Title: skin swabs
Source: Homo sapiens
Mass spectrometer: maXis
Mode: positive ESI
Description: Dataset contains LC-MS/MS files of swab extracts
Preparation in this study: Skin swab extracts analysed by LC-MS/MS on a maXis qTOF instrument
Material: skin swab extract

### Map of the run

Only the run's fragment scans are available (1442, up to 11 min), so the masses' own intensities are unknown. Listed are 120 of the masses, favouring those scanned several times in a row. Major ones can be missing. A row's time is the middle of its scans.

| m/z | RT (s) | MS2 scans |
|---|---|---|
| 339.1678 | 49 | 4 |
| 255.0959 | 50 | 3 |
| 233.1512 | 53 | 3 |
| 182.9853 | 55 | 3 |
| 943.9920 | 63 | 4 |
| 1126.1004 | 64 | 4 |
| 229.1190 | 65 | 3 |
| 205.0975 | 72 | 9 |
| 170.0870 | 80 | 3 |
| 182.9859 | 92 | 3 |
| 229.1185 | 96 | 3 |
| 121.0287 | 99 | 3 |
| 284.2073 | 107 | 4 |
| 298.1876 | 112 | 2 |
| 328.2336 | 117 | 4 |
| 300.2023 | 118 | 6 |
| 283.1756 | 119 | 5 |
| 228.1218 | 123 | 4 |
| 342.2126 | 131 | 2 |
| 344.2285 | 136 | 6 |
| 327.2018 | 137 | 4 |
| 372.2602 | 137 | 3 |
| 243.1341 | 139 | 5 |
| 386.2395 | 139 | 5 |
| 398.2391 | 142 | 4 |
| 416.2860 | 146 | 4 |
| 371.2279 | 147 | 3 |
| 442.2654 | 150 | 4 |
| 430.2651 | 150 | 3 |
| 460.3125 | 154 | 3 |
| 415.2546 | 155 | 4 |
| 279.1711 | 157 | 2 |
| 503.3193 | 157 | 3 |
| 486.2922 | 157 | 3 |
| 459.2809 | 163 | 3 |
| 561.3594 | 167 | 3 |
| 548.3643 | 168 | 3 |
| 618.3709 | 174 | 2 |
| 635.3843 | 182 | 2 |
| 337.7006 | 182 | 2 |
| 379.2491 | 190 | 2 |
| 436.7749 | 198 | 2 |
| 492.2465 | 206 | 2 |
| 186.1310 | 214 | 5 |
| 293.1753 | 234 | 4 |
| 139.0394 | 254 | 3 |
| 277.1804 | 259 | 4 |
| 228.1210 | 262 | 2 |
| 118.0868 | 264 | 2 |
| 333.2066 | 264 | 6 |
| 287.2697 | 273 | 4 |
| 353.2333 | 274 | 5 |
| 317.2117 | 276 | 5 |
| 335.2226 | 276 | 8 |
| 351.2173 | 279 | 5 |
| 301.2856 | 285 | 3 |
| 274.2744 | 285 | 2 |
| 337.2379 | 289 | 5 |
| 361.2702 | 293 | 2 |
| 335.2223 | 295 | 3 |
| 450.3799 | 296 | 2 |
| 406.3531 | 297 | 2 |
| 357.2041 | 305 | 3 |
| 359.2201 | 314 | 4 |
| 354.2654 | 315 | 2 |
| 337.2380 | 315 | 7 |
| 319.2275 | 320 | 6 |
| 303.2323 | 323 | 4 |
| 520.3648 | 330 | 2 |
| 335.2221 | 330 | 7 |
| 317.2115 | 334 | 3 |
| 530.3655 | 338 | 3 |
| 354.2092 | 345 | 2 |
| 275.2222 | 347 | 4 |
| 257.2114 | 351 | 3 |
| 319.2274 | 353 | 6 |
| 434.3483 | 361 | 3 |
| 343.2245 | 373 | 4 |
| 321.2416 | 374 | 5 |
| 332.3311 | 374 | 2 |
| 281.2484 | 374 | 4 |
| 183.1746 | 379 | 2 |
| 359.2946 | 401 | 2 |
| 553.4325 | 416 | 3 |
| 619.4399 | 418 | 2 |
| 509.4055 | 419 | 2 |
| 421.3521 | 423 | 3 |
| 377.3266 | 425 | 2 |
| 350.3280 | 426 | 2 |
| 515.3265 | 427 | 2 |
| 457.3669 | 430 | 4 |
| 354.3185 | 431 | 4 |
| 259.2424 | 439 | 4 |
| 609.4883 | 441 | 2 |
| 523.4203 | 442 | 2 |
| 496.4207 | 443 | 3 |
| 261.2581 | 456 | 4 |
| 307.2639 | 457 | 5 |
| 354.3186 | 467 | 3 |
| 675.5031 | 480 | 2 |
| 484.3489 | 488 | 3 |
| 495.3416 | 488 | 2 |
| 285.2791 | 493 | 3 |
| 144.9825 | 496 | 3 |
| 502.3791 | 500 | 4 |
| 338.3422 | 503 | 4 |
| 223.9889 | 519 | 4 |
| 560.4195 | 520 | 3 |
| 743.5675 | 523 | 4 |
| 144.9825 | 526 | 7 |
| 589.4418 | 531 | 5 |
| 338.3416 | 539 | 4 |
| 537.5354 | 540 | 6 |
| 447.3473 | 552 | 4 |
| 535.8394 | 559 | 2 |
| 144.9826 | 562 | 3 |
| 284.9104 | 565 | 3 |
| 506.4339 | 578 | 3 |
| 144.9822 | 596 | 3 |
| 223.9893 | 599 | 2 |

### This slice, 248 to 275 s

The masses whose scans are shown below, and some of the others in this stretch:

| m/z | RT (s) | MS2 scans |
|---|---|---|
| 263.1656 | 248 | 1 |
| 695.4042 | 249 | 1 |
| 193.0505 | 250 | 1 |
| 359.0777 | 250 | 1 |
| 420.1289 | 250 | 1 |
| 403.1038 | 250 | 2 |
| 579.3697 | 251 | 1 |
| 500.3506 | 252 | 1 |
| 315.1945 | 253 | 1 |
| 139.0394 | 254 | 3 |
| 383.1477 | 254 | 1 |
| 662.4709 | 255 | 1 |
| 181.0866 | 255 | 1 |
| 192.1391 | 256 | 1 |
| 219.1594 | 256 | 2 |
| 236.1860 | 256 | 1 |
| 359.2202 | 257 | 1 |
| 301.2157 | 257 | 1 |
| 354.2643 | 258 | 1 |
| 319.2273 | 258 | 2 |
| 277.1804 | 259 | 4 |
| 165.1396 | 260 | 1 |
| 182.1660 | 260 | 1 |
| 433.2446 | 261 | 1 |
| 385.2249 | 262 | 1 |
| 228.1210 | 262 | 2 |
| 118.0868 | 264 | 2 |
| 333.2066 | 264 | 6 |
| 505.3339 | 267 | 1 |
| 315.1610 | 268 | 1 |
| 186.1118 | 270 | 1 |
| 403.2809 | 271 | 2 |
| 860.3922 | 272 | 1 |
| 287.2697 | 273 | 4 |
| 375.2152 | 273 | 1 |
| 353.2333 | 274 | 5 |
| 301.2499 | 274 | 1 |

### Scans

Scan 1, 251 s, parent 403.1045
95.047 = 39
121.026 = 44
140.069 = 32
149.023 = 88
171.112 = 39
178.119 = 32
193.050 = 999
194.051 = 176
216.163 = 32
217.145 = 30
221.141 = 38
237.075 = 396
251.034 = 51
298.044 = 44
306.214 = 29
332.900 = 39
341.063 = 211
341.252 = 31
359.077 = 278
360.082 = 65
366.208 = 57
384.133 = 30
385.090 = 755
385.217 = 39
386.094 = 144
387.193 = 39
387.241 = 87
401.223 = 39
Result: Tentatively O=C(O)c1ccc(C(=O)OCCOC(=O)c2ccc(C(=O)OCCO)cc2)cc1 (C20H18O9, [M+H]+). Class: Benzene and substituted derivatives.
Chance of each structure for C20H18O9 [M+H]+: 54% O=C(O)c1ccc(C(=O)OCCOC(=O)c2ccc(C(=O)OCCO)cc2)cc1 | 3% O=C(O)c1ccc(C(=O)OCCOCCOC(=O)c2ccc(C(=O)O)cc2)cc1 | 43% other
Assigned peaks: 385.090 C20H17O8+ | 359.077 C18H15O8+ | 341.063 C18H13O7+ | 237.075 C12H13O5+ | 193.050 C10H9O4+ | 149.023 C8H5O3+

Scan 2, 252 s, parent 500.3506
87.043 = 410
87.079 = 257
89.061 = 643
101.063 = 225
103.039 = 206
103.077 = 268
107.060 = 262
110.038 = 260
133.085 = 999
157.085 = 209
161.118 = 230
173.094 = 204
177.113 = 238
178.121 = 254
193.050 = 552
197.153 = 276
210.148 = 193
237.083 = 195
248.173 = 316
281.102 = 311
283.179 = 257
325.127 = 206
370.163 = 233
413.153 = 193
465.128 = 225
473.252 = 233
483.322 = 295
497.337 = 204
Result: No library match. No formula scored well. Neutral losses: NH3 to 483.322. Small ions: 89.061 C4H9O2+, 87.043 C4H7O2+. Commonly read as 89.061 (polyethylene glycol unit), though other structures fit.

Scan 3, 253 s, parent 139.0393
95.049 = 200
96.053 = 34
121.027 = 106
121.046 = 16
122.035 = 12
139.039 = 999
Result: Composition C7H7O3+; not identified further.
Assigned peaks: 139.039 C7H7O3+ (precursor) | 121.027 C7H5O2+ | 95.049 C6H7O+

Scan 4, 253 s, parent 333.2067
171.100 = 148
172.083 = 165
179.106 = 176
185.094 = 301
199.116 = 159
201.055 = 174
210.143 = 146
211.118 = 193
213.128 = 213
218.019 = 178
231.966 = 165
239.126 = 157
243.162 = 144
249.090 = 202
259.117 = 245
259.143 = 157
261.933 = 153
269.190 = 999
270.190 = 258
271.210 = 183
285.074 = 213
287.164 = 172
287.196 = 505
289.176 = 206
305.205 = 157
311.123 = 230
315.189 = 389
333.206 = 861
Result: Likely formula C20H28O4 ([M+H]+, ion C20H29O4+). Some main peaks are unassigned, so the spectrum may be mixed.

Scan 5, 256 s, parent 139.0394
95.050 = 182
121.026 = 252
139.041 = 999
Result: Composition C7H7O3+; not identified further. This scan alone may not settle the call.

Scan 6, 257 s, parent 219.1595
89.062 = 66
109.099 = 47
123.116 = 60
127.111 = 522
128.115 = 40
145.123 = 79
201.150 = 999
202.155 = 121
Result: C11H22O4, [M+H]+: MG 8:0 or an isomer (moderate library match). The spectrum gives chain length, not branching or attachment site. Compound class: monoacylglycerol.
Assigned peaks: 201.150 C11H21O3+ | 145.123 C8H17O2+ | 127.111 C8H15O+ | 109.099 C8H13+

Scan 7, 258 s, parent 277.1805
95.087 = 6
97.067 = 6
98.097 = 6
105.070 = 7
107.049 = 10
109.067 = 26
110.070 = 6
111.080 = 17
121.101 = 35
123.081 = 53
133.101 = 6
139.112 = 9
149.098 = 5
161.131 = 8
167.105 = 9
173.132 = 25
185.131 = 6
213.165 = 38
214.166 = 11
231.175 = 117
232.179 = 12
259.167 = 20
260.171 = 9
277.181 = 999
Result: Composition C17H25O3+; not identified further.
Assigned peaks: 277.181 C17H25O3+ (precursor) | 259.167 C17H23O2+ | 231.175 C16H23O+ | 213.165 C16H21+ | 185.131 C14H17+ | 173.132 C13H17+ | 167.105 C10H15O2+ | 161.131 C12H17+ | 139.112 C9H15O+ | 133.101 C10H13+ | 123.081 C8H11O+ | 121.101 C9H13+ | 111.080 C7H11O+ | 107.049 C7H7O+ | 105.070 C8H9+ | 97.067 C6H9O+ | 95.087 C7H11+

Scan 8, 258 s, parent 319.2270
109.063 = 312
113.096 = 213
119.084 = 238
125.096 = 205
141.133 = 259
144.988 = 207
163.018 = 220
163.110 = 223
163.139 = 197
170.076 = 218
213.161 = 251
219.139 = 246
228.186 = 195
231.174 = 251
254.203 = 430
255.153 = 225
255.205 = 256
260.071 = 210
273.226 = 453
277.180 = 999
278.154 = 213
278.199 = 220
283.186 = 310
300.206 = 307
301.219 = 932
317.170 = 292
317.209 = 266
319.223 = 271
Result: Composition C20H31O3+; not identified further.

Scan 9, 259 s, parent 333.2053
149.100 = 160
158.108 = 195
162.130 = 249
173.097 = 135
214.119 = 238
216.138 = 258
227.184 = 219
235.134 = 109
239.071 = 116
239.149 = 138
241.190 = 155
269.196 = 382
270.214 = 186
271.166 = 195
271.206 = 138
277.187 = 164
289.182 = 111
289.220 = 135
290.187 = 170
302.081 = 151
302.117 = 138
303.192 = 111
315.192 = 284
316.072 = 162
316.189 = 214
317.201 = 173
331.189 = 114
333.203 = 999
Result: Tentative composition C20H29O4+.

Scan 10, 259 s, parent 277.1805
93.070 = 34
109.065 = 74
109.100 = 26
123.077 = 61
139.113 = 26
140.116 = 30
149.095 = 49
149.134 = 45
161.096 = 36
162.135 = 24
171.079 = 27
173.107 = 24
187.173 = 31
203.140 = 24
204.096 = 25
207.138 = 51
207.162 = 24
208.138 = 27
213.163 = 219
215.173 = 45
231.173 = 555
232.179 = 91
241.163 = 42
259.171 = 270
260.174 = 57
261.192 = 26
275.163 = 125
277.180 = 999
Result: Composition C17H25O3+; not identified further.
Assigned peaks: 277.180 C17H25O3+ (precursor) | 259.171 C17H23O2+ | 231.173 C16H23O+ | 213.163 C16H21+ | 207.138 C13H19O2+ | 161.096 C11H13O+ | 149.134 C11H17+ | 149.095 C10H13O+ | 139.113 C9H15O+ | 109.100 C8H13+ | 109.065 C7H9O+ | 93.070 C7H9+

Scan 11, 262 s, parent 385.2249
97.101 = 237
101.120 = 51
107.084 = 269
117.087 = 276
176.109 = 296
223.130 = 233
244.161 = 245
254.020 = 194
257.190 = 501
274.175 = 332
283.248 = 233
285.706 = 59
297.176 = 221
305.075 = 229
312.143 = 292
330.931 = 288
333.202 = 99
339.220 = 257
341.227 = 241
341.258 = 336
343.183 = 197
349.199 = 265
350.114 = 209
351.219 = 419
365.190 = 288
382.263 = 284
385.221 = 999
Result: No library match. No formula scored well. Neutral losses: CH2O2 to 339.220. Small ions: 97.101 C7H13+.

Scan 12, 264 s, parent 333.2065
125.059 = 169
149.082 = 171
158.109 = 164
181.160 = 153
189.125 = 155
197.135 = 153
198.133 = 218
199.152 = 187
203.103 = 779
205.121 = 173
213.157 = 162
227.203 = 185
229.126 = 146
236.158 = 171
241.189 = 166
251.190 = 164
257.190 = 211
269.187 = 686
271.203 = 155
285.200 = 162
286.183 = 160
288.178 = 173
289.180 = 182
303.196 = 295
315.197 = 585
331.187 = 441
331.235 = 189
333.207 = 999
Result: Likely formula C20H28O4 ([M+H]+, ion C20H29O4+).

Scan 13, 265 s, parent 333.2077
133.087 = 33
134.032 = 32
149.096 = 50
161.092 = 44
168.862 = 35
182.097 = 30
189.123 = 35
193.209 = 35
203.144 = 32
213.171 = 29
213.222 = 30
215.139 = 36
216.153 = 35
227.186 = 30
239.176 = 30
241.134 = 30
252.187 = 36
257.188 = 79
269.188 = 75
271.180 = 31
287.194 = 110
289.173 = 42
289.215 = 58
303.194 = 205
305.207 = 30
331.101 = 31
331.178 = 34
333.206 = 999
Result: Tentative composition C20H29O4+.

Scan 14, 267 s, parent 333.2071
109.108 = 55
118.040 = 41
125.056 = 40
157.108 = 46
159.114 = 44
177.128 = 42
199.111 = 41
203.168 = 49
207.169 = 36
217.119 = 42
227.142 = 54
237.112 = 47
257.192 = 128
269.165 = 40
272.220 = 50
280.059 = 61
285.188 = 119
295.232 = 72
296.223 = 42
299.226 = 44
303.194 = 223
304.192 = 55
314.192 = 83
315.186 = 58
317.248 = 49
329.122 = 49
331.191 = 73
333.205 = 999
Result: Tentative composition C20H29O4+.

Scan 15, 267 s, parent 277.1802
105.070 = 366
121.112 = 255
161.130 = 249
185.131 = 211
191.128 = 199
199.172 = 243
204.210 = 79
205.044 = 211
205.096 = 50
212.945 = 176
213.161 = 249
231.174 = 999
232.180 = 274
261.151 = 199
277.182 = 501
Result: Composition C17H25O3+; not identified further.

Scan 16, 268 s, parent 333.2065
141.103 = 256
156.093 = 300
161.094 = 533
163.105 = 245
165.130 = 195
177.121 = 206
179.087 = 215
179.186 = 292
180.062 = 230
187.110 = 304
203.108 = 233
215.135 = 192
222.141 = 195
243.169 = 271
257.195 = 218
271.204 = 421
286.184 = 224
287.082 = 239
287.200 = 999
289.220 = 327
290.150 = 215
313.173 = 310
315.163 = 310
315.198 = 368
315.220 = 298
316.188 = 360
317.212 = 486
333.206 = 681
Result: Composition C20H29O4+; not identified further. Some main peaks are unassigned, so the spectrum may be mixed.

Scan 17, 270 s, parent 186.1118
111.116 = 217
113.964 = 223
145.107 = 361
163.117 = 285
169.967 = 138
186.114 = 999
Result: Tentative composition C9H16NO3+.

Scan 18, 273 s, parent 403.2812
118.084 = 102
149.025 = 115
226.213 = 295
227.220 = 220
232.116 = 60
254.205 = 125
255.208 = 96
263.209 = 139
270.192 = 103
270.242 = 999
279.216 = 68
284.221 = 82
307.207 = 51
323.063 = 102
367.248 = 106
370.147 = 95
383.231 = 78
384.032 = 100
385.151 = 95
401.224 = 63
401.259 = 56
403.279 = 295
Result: Likely formula C20H38N2O6 ([M+H]+, ion C20H39N2O6+). This scan alone may not settle the call.
Chance of each structure for C20H38N2O6 [M+H]+: 21% CCCCCCCCCCCC(=O)N(CCO)CCN(CC(=O)O)CC(=O)O | 5% CCCCCCCCCCCC(=O)NCCN(CCOCC(=O)O)CC(=O)O | 74% other
Assigned peaks: 403.279 C20H39N2O6+ (precursor) | 284.221 C16H30NO3+ | 279.216 C14H31O5+ | 270.242 C16H32NO2+ | 232.116 C10H18NO5+ | 149.025 C8H5O3+

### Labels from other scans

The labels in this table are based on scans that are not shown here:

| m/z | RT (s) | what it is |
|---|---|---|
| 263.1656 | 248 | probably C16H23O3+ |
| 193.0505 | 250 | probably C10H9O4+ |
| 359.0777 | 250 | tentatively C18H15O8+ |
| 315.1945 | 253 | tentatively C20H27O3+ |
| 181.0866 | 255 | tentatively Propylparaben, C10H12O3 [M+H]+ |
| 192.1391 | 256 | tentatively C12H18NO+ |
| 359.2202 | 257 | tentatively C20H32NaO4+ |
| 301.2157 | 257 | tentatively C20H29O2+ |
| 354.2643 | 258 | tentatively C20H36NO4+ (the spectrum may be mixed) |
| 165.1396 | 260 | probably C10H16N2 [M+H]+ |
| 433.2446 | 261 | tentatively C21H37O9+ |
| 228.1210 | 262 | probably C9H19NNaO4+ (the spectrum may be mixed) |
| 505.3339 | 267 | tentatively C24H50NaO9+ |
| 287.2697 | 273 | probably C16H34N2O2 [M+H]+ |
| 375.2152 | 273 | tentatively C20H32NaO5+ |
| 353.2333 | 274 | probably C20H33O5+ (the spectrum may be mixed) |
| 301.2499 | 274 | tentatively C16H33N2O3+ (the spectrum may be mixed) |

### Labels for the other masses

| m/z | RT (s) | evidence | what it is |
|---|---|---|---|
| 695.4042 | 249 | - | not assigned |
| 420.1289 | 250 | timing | probably [M+NH4]+ of the molecule that gives 403.1038 (C20H18O9), usually a lab contaminant |
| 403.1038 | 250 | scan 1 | tentatively O=C(O)c1ccc(C(=O)OCCOC(=O)c2ccc(C(=O)OCCO)cc2)cc1, C20H18O9 [M+H]+, usually a lab contaminant |
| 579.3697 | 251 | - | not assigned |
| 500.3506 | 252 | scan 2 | not assigned |
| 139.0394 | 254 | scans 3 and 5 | C7H7O3+ |
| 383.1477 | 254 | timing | probably [2M+Na]+ of the molecule that gives 181.0866 (tentatively Propylparaben) |
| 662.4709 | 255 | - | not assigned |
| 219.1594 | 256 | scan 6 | tentatively MG 8:0 or an isomer, C11H22O4 [M+H]+ |
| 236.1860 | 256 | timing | probably [M+NH4]+ of the molecule that gives 219.1594 (tentatively MG 8:0 or an isomer) |
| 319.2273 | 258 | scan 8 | probably C20H31O3+ |
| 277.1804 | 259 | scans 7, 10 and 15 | C17H25O3+ |
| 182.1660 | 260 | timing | probably [M+NH4]+ of the molecule that gives 165.1396 (C10H16N2) |
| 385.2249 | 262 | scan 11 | not assigned |
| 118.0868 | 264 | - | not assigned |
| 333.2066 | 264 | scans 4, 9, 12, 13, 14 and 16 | probably C20H28O4 [M+H]+ (the spectrum may be mixed) |
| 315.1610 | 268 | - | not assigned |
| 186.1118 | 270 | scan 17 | tentatively C9H16NO3+ |
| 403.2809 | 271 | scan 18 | probably C20H38N2O6 [M+H]+ |
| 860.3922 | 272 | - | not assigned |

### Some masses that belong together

- At 250 s, 2 masses probably come from one molecule, tentatively O=C(O)c1ccc(C(=O)OCCOC(=O)c2ccc(C(=O)OCCO)cc2)cc1 (C20H18O9), usually a lab contaminant: 403.1038 [M+H]+ and 420.1289 [M+NH4]+.
- At 255 s, 2 masses probably come from one molecule, tentatively Propylparaben (C10H12O3): 181.0866 [M+H]+ and 383.1477 [2M+Na]+.
- At 256 s, 2 masses probably come from one molecule, tentatively MG 8:0 or an isomer (C11H22O4): 219.1594 [M+H]+ and 236.1860 [M+NH4]+.
- At 260 s, 2 masses probably come from one molecule, C10H16N2: 165.1396 [M+H]+ and 182.1660 [M+NH4]+.